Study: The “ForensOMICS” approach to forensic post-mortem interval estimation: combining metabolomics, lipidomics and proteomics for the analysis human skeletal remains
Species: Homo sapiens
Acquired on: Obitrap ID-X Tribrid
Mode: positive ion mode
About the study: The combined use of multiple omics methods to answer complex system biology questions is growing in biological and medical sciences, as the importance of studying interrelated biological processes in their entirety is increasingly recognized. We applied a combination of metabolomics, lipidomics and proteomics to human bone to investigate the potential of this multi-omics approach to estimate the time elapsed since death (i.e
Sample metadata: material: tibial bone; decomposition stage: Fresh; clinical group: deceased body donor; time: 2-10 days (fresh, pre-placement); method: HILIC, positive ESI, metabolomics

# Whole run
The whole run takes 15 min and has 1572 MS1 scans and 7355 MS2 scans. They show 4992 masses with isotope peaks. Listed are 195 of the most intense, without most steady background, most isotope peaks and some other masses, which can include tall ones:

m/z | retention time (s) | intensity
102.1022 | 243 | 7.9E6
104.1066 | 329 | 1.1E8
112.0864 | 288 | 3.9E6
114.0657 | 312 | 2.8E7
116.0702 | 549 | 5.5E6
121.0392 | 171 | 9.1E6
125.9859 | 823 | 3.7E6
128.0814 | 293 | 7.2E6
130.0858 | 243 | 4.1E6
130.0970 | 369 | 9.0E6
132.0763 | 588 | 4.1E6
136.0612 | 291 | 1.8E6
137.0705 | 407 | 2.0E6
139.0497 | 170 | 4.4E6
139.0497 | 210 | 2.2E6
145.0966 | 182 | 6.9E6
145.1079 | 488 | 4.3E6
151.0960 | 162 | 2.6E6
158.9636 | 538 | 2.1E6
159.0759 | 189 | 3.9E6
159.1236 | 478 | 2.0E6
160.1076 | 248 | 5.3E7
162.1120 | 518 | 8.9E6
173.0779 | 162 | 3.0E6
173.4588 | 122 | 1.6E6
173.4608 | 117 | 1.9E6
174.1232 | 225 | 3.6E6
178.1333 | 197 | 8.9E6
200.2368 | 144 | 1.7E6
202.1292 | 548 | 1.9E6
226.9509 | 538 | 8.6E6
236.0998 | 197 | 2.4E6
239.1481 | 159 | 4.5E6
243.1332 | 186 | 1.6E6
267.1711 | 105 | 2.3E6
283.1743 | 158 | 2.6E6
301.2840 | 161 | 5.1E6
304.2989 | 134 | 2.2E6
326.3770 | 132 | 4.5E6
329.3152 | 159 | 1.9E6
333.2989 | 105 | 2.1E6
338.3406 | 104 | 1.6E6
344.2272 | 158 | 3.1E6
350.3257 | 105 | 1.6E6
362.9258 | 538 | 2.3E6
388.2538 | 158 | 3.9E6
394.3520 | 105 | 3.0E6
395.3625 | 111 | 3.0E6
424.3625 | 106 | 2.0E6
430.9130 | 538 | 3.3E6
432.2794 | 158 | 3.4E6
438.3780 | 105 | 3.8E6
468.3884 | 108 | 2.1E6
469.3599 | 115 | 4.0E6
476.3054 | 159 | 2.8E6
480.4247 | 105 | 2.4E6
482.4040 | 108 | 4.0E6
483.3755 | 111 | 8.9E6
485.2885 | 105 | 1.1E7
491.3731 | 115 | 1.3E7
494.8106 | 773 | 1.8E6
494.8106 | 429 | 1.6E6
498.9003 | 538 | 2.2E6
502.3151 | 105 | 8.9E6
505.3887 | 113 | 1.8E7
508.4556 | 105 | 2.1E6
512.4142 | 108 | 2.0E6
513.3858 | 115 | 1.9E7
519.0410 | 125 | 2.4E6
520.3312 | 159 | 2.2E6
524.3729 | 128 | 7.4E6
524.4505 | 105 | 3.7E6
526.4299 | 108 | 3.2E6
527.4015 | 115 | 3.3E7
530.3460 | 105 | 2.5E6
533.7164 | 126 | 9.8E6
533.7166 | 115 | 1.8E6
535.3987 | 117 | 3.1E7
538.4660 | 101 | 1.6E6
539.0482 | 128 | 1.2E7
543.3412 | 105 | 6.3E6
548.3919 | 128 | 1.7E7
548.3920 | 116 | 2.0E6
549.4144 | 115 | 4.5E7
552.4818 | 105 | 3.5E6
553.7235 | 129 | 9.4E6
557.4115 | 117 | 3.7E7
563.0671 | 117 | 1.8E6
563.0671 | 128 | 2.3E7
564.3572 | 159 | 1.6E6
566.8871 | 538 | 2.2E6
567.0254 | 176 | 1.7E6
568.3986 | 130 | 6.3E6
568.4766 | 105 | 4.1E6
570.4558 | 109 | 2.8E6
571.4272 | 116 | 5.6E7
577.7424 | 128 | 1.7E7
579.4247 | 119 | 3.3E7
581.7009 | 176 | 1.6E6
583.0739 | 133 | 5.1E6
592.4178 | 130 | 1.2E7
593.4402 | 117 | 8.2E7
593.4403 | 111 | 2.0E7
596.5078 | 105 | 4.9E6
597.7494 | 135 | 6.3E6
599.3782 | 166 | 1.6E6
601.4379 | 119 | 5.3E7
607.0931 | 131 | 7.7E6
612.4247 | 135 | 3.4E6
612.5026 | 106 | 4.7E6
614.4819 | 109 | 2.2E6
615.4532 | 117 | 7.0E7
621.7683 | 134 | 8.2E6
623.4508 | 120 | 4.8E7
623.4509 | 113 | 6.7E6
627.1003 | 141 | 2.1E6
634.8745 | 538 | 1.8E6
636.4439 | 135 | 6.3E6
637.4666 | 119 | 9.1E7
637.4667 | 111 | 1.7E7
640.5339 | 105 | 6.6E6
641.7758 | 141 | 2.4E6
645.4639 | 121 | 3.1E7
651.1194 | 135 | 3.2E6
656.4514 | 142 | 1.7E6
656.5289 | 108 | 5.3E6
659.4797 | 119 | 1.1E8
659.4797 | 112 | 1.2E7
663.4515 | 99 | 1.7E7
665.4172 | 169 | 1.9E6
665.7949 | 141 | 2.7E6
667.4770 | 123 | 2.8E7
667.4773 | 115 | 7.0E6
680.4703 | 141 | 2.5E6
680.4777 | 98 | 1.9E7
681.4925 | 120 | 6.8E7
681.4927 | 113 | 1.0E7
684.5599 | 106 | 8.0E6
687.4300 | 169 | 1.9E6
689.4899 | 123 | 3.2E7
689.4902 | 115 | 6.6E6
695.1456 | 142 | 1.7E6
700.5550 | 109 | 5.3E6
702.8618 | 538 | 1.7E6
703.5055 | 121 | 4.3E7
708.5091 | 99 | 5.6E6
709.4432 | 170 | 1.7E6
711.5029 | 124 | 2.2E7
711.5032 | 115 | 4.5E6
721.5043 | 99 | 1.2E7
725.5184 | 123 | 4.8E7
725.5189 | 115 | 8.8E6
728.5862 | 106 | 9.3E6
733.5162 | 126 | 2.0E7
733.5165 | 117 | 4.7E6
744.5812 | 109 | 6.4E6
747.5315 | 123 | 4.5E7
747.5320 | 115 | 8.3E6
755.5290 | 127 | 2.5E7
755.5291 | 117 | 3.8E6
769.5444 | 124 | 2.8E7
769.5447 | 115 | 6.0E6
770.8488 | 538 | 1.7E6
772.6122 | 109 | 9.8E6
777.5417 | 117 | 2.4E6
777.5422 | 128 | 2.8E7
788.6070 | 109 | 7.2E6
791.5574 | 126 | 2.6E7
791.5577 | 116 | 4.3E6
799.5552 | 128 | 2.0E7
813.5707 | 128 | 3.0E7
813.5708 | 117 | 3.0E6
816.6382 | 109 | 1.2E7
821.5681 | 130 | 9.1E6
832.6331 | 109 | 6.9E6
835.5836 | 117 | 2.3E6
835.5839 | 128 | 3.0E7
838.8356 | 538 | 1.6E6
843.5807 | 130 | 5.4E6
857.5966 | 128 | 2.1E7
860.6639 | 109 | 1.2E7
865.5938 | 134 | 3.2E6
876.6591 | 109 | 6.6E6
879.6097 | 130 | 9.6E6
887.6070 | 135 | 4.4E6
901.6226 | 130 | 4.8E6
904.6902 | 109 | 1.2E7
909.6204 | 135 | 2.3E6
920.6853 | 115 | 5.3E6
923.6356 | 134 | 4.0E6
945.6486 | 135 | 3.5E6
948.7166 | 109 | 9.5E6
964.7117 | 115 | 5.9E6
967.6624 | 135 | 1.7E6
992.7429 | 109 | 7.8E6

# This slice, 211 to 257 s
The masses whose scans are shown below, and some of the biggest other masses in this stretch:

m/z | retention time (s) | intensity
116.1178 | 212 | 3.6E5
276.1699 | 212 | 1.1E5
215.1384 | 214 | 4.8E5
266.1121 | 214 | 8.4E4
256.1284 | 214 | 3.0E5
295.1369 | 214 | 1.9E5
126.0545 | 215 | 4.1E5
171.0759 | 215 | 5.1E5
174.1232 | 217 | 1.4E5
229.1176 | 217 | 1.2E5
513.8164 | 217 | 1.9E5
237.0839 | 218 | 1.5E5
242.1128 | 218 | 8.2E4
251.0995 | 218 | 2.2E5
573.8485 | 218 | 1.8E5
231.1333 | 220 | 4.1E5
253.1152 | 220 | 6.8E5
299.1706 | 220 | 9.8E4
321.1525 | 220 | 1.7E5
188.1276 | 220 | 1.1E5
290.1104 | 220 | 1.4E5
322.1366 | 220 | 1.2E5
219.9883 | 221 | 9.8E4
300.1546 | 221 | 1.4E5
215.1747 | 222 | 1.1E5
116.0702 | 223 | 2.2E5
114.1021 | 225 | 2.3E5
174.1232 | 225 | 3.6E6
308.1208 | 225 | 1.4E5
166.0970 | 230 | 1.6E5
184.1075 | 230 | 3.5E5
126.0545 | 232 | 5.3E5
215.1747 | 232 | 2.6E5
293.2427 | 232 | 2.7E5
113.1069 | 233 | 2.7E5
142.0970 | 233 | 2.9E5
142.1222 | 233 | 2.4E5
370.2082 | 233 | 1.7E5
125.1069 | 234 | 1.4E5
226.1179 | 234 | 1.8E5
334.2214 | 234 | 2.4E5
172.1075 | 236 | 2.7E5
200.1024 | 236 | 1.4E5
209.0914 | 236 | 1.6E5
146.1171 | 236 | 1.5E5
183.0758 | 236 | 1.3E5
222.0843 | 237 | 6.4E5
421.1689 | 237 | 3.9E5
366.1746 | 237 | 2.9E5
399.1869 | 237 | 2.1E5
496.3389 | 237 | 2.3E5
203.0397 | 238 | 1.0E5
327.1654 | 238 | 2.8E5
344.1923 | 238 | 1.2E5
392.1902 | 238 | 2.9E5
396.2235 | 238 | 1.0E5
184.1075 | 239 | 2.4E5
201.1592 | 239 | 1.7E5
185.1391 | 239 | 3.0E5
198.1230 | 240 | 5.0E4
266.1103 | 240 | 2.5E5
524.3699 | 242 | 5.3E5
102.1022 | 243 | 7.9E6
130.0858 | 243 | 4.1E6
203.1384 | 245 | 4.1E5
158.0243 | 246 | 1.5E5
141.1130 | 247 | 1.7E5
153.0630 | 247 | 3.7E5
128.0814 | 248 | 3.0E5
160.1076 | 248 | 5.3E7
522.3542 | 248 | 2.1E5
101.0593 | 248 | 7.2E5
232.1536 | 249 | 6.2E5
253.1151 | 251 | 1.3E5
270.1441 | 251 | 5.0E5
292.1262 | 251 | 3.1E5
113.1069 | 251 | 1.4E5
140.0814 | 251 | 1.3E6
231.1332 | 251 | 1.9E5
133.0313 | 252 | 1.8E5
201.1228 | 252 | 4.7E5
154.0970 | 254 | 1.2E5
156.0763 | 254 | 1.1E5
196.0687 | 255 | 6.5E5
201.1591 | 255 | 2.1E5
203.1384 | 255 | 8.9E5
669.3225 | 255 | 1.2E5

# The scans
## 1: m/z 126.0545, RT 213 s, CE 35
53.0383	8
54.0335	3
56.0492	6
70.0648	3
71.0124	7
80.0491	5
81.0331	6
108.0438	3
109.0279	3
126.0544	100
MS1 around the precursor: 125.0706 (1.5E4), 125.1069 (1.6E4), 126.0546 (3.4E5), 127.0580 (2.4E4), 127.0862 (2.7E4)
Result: Peaks explained: 81.0331 C5H5O+, 71.0124 C3H3O2+, 53.0383 C4H5+. Composition C6H8NO2+; not identified further. (p = 1.00)

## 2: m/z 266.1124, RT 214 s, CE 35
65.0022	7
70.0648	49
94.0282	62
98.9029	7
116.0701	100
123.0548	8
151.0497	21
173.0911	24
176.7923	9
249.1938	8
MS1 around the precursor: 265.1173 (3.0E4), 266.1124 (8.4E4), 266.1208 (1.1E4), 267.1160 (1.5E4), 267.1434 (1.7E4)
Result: Likely formula C12H15N3O4 ([M+H]+, ion C12H16N3O4+). (p = 0.98). Likely class: Carboxylic acids and derivatives.
Structure candidates for C12H15N3O4 [M+H]+, most likely first: O=C(NCC(=O)N1CCCC1C(=O)O)c1ccc[nH]1 (in silico) 21%; none of these 79%

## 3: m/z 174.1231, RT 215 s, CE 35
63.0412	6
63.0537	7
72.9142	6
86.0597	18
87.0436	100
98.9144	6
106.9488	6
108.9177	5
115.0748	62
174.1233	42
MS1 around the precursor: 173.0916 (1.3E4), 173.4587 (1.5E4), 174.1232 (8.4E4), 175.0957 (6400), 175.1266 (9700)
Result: Likely formula C7H15N3O2 ([M+H]+, ion C7H16N3O2+). (p = 0.96). Likely class: Carboxylic acids and derivatives.
Structure candidates for C7H15N3O2 [M+H]+, most likely first: ethyl 4-(diaminomethylideneamino)butanoate, CCOC(=O)CCCNC(=N)N (in silico) 17%; none of these 83%

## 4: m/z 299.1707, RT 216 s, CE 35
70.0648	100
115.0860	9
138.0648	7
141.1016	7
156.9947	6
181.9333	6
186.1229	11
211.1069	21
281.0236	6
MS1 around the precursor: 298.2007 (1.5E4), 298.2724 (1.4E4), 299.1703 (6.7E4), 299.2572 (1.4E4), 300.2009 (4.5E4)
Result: Likely formula C13H22N4O4 ([M+H]+, ion C13H23N4O4+). (p = 0.98). Likely class: Polypeptides.
Structure candidates for C13H22N4O4 [M+H]+, most likely first: CC(=O)NC(C)C(=O)N1CCCC1C(=O)NC(C)C(N)=O 30%; CC(=O)NC(C)C(=O)NC(C)C(=O)N1CCCC1C(N)=O (in silico) 6%; none of these 64%

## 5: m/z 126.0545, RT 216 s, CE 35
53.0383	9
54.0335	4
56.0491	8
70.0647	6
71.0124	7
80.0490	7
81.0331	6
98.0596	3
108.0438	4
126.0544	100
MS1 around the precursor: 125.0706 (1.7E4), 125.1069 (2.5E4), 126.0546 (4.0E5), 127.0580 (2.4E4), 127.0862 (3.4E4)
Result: Composition C6H8NO2+; not identified further. (p = 1.00)

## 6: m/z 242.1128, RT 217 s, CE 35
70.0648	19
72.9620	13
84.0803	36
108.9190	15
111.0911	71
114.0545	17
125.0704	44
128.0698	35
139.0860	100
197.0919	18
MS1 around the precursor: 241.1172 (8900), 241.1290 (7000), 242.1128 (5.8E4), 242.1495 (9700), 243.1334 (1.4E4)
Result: Likely formula C10H15N3O4 ([M+H]+, ion C10H16N3O4+). (p = 0.73) Likely class: Carboxylic acids and derivatives.

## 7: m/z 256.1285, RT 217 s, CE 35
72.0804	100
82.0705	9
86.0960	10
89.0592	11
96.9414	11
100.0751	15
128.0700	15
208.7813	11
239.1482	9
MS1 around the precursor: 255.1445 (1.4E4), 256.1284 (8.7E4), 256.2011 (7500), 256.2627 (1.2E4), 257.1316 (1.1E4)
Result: Assigned ions: 128.0700 C6H10NO2+, 100.0751 C5H10NO+, 72.0804 C4H10N+. Tentative composition C11H18N3O4+. (p = 0.53)

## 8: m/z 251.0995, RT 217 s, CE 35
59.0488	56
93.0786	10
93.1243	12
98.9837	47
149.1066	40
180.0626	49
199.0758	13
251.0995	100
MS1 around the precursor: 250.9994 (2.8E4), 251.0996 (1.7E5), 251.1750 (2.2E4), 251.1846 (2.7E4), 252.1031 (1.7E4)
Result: Likely formula C10H16N2O4 ([M+Na]+, ion C10H16N2NaO4+). Another ion of the same compound would help confirm this. (p = 0.93)

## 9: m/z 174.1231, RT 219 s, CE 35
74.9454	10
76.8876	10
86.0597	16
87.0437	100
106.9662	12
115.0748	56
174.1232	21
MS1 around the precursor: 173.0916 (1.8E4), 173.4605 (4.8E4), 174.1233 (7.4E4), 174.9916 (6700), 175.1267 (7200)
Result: Likely formula C7H15N3O2 ([M+H]+, ion C7H16N3O2+). (p = 0.97) Likely class: Carboxylic acids and derivatives.

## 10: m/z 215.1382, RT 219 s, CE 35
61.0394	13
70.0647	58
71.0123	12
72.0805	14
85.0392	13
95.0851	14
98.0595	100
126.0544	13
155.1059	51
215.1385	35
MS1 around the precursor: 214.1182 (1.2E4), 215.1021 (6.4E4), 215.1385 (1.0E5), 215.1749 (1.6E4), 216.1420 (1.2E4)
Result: Fragments: 155.1059 C9H15O2+, 98.0595 C5H8NO+, 95.0851 C7H11+, 70.0647 C4H8N+. Likely formula C10H18N2O3 ([M+H]+, ion C10H19N2O3+). (p = 0.97).
Structure candidates for C10H18N2O3 [M+H]+, most likely first: Dethiobiotin, CC1NC(=O)NC1CCCCCC(=O)O 36%; COC(=O)CC1NC(=O)NC1CC(C)C 5%; CCCCCCC(=O)CC(=O)NC(N)=O (in silico) 4%; none of these 55%

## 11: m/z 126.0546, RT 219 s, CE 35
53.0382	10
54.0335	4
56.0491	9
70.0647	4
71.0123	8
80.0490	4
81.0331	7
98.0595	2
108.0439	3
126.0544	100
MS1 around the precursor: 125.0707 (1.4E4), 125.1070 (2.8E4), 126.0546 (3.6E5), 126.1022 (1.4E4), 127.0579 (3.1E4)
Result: Composition C6H8NO2+; not identified further. (p = 1.00)

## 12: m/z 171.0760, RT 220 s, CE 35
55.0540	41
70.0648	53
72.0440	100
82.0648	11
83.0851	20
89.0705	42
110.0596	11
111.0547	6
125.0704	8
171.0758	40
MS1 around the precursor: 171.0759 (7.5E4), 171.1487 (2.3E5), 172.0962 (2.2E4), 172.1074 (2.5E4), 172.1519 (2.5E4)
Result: Composition C7H11N2O3+; not identified further. (p = 0.99)

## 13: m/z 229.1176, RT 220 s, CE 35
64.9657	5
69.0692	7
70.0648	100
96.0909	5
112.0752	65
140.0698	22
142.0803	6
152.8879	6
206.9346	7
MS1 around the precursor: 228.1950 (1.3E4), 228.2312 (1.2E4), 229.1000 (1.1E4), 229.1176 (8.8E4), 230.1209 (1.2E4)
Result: Likely formula C10H16N2O4 ([M+H]+, ion C10H17N2O4+). (p = 0.99). Likely class: Carboxylic acids and derivatives.
Structure candidates for C10H16N2O4 [M+H]+, most likely first: CC(=O)N1CCCC1C(=O)NC(C)C(=O)O (in silico) 11%; none of these 89%

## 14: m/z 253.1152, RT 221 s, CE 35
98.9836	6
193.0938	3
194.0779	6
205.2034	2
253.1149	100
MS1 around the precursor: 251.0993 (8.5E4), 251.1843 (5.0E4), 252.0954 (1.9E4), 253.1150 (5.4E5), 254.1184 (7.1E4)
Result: Composition C10H18N2NaO4+; not identified further. (p = 0.95).
Structure candidates for C10H18N2O4 [M+Na]+, most likely first: 2-(2-acetyloxypropan-2-yldiazenyl)propan-2-yl acetate, CC(=O)OC(C)(C)N=NC(C)(C)OC(C)=O 15%; none of these 85%

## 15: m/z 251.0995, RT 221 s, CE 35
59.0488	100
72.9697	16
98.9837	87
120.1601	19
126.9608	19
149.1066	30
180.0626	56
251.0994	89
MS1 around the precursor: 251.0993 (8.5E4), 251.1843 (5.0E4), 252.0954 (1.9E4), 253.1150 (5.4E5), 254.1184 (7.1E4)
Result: Likely formula C10H16N2O4 ([M+Na]+, ion C10H16N2NaO4+). Another ion of the same compound would help confirm this. (p = 0.93)

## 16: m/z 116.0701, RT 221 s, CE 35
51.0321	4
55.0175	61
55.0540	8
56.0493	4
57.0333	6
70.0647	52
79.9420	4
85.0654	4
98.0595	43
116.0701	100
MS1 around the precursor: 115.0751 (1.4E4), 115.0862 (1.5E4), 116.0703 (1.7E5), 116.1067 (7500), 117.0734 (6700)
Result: Composition C5H10NO2+; not identified further. (p = 1.00)

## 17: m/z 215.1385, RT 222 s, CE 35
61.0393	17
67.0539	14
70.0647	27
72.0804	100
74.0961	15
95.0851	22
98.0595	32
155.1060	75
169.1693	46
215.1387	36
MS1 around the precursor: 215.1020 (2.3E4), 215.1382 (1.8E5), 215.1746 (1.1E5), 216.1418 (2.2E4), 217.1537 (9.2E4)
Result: Likely formula C10H18N2O3 ([M+H]+, ion C10H19N2O3+). (p = 0.98).
Structure candidates for C10H18N2O3 [M+H]+, most likely first: Dethiobiotin, CC1NC(=O)NC1CCCCCC(=O)O 23%; none of these 77%

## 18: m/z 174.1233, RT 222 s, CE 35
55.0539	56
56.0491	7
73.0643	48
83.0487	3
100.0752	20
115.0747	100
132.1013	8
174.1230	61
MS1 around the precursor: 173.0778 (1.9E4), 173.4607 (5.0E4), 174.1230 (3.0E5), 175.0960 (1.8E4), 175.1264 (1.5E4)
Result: Likely formula C7H15N3O2 ([M+H]+, ion C7H16N3O2+). (p = 0.99)

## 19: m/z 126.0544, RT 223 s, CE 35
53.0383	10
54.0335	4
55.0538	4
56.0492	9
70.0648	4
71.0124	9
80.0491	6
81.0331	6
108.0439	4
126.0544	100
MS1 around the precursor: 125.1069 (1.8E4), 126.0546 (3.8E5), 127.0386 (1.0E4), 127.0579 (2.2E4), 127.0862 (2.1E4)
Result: Assigned ions: 71.0124 C3H3O2+, 53.0383 C4H5+. Composition C6H8NO2+; not identified further. (p = 1.00)

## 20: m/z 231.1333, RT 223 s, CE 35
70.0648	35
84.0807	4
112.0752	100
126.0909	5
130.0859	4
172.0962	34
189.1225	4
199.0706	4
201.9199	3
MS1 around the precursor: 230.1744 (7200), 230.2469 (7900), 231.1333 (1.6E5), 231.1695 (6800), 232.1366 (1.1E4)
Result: Likely formula C10H18N2O4 ([M+H]+, ion C10H19N2O4+). (p = 0.95) Likely class: Carboxylic acids and derivatives.

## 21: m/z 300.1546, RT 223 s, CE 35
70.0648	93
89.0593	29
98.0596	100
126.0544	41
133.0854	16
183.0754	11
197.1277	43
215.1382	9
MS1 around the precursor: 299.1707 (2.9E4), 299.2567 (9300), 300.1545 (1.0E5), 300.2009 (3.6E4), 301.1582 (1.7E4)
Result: Fragments: 98.0596 C5H8NO+, 70.0648 C4H8N+. Likely formula C13H21N3O5 ([M+H]+, ion C13H22N3O5+). (p = 0.94). Likely class: Carboxylic acids and derivatives.
Structure candidates for C13H21N3O5 [M+H]+, most likely first: CC(C)C(NC(=O)C1CCCN1C=O)C(=O)NCC(=O)O (in silico) 14%; CC(C)C(NC(=O)CNC(=O)C1CCCN1C=O)C(=O)O (in silico) 7%; none of these 79%

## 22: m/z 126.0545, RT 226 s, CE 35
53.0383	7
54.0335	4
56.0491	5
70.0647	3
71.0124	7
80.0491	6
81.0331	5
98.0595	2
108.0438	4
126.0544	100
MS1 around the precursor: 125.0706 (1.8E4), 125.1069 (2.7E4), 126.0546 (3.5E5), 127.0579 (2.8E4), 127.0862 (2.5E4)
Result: Composition C6H8NO2+; not identified further. (p = 1.00)

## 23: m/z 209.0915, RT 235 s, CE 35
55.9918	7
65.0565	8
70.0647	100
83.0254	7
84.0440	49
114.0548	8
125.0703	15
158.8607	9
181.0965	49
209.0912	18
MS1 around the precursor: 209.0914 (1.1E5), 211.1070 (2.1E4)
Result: Assigned ions: 181.0965 C9H13N2O2+, 70.0647 C4H8N+. Composition C10H13N2O3+; not identified further. (p = 1.00) Likely class: Carboxylic acids and derivatives.

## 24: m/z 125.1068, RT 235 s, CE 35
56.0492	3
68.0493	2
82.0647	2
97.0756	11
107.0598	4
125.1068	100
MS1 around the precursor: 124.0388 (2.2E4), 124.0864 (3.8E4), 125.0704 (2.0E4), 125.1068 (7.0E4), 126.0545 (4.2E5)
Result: Composition C7H13N2+; not identified further. (p = 1.00)

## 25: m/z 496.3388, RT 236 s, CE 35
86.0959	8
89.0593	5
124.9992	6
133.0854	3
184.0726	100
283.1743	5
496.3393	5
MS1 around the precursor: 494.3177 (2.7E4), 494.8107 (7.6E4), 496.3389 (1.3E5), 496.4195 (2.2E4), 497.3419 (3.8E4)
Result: Peaks explained: 184.0726 C5H15NO4P+, 124.9992 C2H6O4P+, 86.0959 C5H12N+. Composition C24H51NO7P+; not identified further. (p = 1.00) Likely class: Glycerophospholipids.

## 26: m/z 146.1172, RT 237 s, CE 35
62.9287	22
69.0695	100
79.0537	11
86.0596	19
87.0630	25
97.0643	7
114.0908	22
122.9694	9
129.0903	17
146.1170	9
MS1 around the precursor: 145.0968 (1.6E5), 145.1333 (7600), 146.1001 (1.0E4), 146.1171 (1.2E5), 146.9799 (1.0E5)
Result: Composition C7H16NO2+; not identified further. (p = 1.00)

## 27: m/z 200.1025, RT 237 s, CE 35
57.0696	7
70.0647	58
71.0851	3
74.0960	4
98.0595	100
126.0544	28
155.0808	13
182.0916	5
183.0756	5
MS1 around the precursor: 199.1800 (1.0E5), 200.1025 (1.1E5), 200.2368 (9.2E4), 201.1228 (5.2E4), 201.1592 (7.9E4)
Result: Fragment formulas: 182.0916 C8H12N3O2+, 155.0808 C7H11N2O2+, 126.0544 C6H8NO2+, 98.0595 C5H8NO+, 70.0647 C4H8N+, 57.0696 C4H9+. Tentatively N-(2-amino-2-oxoethyl)-1-formylpyrrolidine-2-carboxamide, NC(=O)CNC(=O)C1CCCN1C=O or a related isomer (C8H13N3O3, [M+H]+). (p = 0.59) Likely class: Carboxylic acids and derivatives. The spectrum may be mixed.

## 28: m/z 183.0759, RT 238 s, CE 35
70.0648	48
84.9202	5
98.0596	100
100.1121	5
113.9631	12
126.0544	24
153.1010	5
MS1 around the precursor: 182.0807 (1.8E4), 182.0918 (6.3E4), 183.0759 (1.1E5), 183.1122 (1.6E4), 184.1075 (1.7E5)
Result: Comes out with scan 27, and the two masses fit one molecule, C8H13N3O3, as [M+H]+ there and [M+H-NH3]+ here. The ion is then C8H11N2O3+.

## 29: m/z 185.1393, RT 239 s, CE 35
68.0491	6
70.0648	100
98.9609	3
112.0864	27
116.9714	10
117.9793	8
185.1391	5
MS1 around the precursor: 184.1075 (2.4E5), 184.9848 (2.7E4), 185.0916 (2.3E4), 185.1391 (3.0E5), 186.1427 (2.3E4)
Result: Composition C8H17N4O+; not identified further. (p = 0.97)

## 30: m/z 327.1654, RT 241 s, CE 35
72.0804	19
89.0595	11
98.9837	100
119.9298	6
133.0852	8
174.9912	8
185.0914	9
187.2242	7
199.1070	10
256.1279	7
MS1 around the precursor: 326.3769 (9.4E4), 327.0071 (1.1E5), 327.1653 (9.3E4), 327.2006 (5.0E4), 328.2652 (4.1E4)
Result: Formula: undetermined. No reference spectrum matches. The spectrum may be mixed.

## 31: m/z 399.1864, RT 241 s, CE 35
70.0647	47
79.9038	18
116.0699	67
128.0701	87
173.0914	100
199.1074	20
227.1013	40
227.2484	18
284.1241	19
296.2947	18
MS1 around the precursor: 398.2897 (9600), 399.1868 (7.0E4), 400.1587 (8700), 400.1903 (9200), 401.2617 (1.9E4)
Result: Likely formula C17H26N4O7 ([M+H]+, ion C17H27N4O7+). (p = 0.81) Likely class: Polypeptides.

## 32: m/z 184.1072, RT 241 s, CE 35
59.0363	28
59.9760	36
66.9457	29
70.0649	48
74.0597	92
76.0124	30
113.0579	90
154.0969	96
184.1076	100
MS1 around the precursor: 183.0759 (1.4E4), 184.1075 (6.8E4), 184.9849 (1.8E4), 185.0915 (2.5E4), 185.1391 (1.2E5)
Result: Precursor loses CH2O to 154.0969. Assigned ions: 154.0969 C7H12N3O+, 74.0597 C3H8NO+. Tentative composition C8H14N3O2+. (p = 0.80)

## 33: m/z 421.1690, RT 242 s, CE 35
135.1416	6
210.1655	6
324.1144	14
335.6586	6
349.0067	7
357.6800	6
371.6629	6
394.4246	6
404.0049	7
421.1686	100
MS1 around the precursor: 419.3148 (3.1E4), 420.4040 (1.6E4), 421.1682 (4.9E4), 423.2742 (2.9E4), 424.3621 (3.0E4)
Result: Elutes with scan 31, and the two masses fit one molecule, C17H26N4O7, as [M+H]+ there and [M+Na]+ here. That would make the ion C17H26N4NaO7+.

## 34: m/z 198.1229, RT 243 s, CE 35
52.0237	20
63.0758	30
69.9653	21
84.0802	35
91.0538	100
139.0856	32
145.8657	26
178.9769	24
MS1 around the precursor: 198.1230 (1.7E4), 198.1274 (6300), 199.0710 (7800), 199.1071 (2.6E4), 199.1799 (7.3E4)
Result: Tentative composition C9H16N3O2+. (p = 0.73) The spectrum may be mixed.

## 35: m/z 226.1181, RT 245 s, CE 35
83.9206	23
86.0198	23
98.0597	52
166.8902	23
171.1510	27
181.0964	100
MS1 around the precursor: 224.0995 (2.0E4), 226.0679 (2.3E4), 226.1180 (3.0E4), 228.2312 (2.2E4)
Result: Precursor loses CH3NO to 181.0964. Peaks explained: 181.0964 C9H13N2O2+, 98.0597 C5H8NO+. Tentative composition C10H16N3O3+. (p = 0.51) Likely class: Carboxylic acids and derivatives.

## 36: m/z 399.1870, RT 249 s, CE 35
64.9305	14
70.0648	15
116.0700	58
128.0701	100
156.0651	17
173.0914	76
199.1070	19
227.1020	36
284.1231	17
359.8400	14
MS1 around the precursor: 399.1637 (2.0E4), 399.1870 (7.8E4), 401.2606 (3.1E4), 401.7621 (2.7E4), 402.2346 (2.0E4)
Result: Likely formula C17H26N4O7 ([M+H]+, ion C17H27N4O7+). (p = 0.82) Likely class: Polypeptides.

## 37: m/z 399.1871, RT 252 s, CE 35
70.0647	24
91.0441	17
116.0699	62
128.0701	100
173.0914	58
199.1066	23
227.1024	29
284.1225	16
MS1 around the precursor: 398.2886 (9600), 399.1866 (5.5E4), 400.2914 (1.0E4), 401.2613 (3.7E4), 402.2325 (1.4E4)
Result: Likely formula C17H26N4O7 ([M+H]+, ion C17H27N4O7+). (p = 0.83) Likely class: Polypeptides.

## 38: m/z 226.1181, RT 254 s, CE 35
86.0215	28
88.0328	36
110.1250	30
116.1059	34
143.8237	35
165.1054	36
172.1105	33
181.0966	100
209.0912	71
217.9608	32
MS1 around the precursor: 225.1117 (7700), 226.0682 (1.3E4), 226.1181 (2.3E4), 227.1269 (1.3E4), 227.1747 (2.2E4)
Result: Precursor loses NH3 to 209.0912, CH3NO to 181.0966. Tentative composition C10H16N3O3+.

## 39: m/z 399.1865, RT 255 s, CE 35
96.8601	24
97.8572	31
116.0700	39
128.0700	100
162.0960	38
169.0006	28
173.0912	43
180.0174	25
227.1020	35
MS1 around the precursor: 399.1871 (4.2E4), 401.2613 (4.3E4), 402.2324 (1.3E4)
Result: Assigned product ions: 173.0912 C7H13N2O3+, 128.0700 C6H10NO2+. Tentative composition C17H27N4O7+. (p = 0.51).
Structure candidates for C17H26N4O7 [M+H]+, most likely first: CC1NC(=O)C(C)OC(=O)C2CCCN2C(=O)CNC(=O)C(C(C)O)NC1=O (in silico) 12%; none of these 88%

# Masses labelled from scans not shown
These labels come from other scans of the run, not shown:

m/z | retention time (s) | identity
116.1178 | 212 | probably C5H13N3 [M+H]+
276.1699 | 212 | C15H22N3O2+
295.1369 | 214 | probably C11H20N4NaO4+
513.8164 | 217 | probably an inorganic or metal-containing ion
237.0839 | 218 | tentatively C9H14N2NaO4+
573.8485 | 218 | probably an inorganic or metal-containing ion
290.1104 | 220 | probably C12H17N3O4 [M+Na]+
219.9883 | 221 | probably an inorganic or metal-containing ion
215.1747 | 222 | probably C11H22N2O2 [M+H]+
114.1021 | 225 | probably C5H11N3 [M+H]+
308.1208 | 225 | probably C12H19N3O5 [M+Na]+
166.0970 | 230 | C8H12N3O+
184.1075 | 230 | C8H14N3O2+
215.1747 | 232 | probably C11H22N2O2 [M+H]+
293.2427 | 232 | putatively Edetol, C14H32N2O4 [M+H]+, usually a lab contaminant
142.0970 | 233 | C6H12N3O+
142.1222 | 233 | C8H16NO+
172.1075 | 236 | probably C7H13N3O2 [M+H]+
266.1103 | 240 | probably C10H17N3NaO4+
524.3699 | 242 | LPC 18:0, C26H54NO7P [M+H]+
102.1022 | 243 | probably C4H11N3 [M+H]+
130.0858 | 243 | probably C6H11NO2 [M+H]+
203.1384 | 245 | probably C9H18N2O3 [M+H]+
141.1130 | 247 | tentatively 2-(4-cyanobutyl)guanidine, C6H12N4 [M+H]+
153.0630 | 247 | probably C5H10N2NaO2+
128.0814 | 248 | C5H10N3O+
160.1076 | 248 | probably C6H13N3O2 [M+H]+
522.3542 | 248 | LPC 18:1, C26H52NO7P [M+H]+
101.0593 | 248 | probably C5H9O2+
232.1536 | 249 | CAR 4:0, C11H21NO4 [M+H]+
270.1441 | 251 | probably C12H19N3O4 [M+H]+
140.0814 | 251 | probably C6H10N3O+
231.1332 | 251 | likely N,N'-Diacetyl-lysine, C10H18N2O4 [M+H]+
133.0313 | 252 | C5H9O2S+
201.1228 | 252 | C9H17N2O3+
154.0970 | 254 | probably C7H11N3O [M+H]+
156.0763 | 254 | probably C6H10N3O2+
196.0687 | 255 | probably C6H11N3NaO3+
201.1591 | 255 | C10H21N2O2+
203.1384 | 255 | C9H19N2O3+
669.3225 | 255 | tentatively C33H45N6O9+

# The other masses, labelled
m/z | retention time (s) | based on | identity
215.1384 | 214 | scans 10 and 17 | probably C10H18N2O3 [M+H]+
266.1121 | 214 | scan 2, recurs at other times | probably C12H15N3O4 [M+H]+ (perhaps background, or a peak's tail)
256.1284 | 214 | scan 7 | tentatively C11H18N3O4+
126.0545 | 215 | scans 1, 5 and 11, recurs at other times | C6H8NO2+ (perhaps background, or a peak's tail)
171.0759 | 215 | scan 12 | C7H11N2O3+
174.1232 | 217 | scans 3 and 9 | probably C7H15N3O2 [M+H]+
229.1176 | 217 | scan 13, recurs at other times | probably C10H16N2O4 [M+H]+ (perhaps background, or a peak's tail)
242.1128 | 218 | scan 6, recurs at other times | probably C10H15N3O4 [M+H]+ (perhaps background, or a peak's tail)
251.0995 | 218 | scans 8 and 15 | probably C10H16N2O4 [M+Na]+
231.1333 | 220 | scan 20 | probably C10H18N2O4 [M+H]+
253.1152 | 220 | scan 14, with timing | probably [M+Na]+ of the molecule that gives 231.1333 (C10H18N2O4)
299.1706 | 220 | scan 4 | probably C13H22N4O4 [M+H]+
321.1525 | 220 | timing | probably [M+Na]+ of the molecule that gives 299.1706 (C13H22N4O4)
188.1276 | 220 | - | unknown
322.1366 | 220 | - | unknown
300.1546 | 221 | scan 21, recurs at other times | probably C13H21N3O5 [M+H]+ (perhaps background, or a peak's tail)
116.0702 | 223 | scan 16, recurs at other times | C5H10NO2+ (perhaps background, or a peak's tail)
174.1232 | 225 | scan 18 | probably C7H15N3O2 [M+H]+
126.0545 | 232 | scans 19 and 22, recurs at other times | C6H8NO2+ (perhaps background, or a peak's tail)
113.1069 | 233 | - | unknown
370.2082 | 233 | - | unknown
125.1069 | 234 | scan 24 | C7H13N2+
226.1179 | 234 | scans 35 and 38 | tentatively C10H16N3O3+
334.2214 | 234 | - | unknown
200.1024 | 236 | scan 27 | tentatively N-(2-amino-2-oxoethyl)-1-formylpyrrolidine-2-carboxamide or an isomer, C8H13N3O3 [M+H]+ (the spectrum may be mixed)
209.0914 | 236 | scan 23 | C10H13N2O3+
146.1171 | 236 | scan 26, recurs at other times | C7H16NO2+ (perhaps background, or a peak's tail)
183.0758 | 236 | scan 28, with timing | probably [M+H-NH3]+ of the molecule that gives 200.1024 (C8H13N3O3)
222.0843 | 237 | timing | probably [M+Na]+ of the molecule that gives 200.1024 (C8H13N3O3)
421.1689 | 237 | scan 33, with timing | probably [M+Na]+ of the molecule that gives 399.1869 (C17H26N4O7)
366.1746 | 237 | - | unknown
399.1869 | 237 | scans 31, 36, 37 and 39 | probably C17H26N4O7 [M+H]+
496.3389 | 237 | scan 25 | C24H51NO7P+
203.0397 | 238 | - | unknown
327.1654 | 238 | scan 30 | unknown
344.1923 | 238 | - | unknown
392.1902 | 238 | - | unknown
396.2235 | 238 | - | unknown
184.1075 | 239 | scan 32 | tentatively C8H14N3O2+
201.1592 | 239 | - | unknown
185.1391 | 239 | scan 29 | C8H17N4O+
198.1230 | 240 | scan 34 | tentatively C9H16N3O2+ (the spectrum may be mixed)
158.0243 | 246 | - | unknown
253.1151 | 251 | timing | probably [M+Na]+ of the molecule that gives 231.1332 (likely N,N'-Diacetyl-lysine)
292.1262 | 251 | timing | probably [M+Na]+ of the molecule that gives 270.1441 (C12H19N3O4)
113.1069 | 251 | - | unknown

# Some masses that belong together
- At 220 s, 2 masses probably come from one molecule, C10H18N2O4: 231.1333 [M+H]+ and 253.1152 [M+Na]+.
- At 220 s, 2 masses probably come from one molecule, C13H22N4O4: 299.1706 [M+H]+ and 321.1525 [M+Na]+.
- At 236 s, 3 masses probably come from one molecule, tentatively N-(2-amino-2-oxoethyl)-1-formylpyrrolidine-2-carboxamide or an isomer (C8H13N3O3): 200.1024 [M+H]+, 222.0843 [M+Na]+ and 183.0758 [M+H-NH3]+.
- At 237 s, 2 masses probably come from one molecule, C17H26N4O7: 399.1869 [M+H]+ and 421.1689 [M+Na]+.
- At 251 s, 2 masses probably come from one molecule, C12H19N3O4: 270.1441 [M+H]+ and 292.1262 [M+Na]+.
- At 251 s, 2 masses probably come from one molecule, likely N,N'-Diacetyl-lysine (C10H18N2O4): 231.1332 [M+H]+ and 253.1151 [M+Na]+.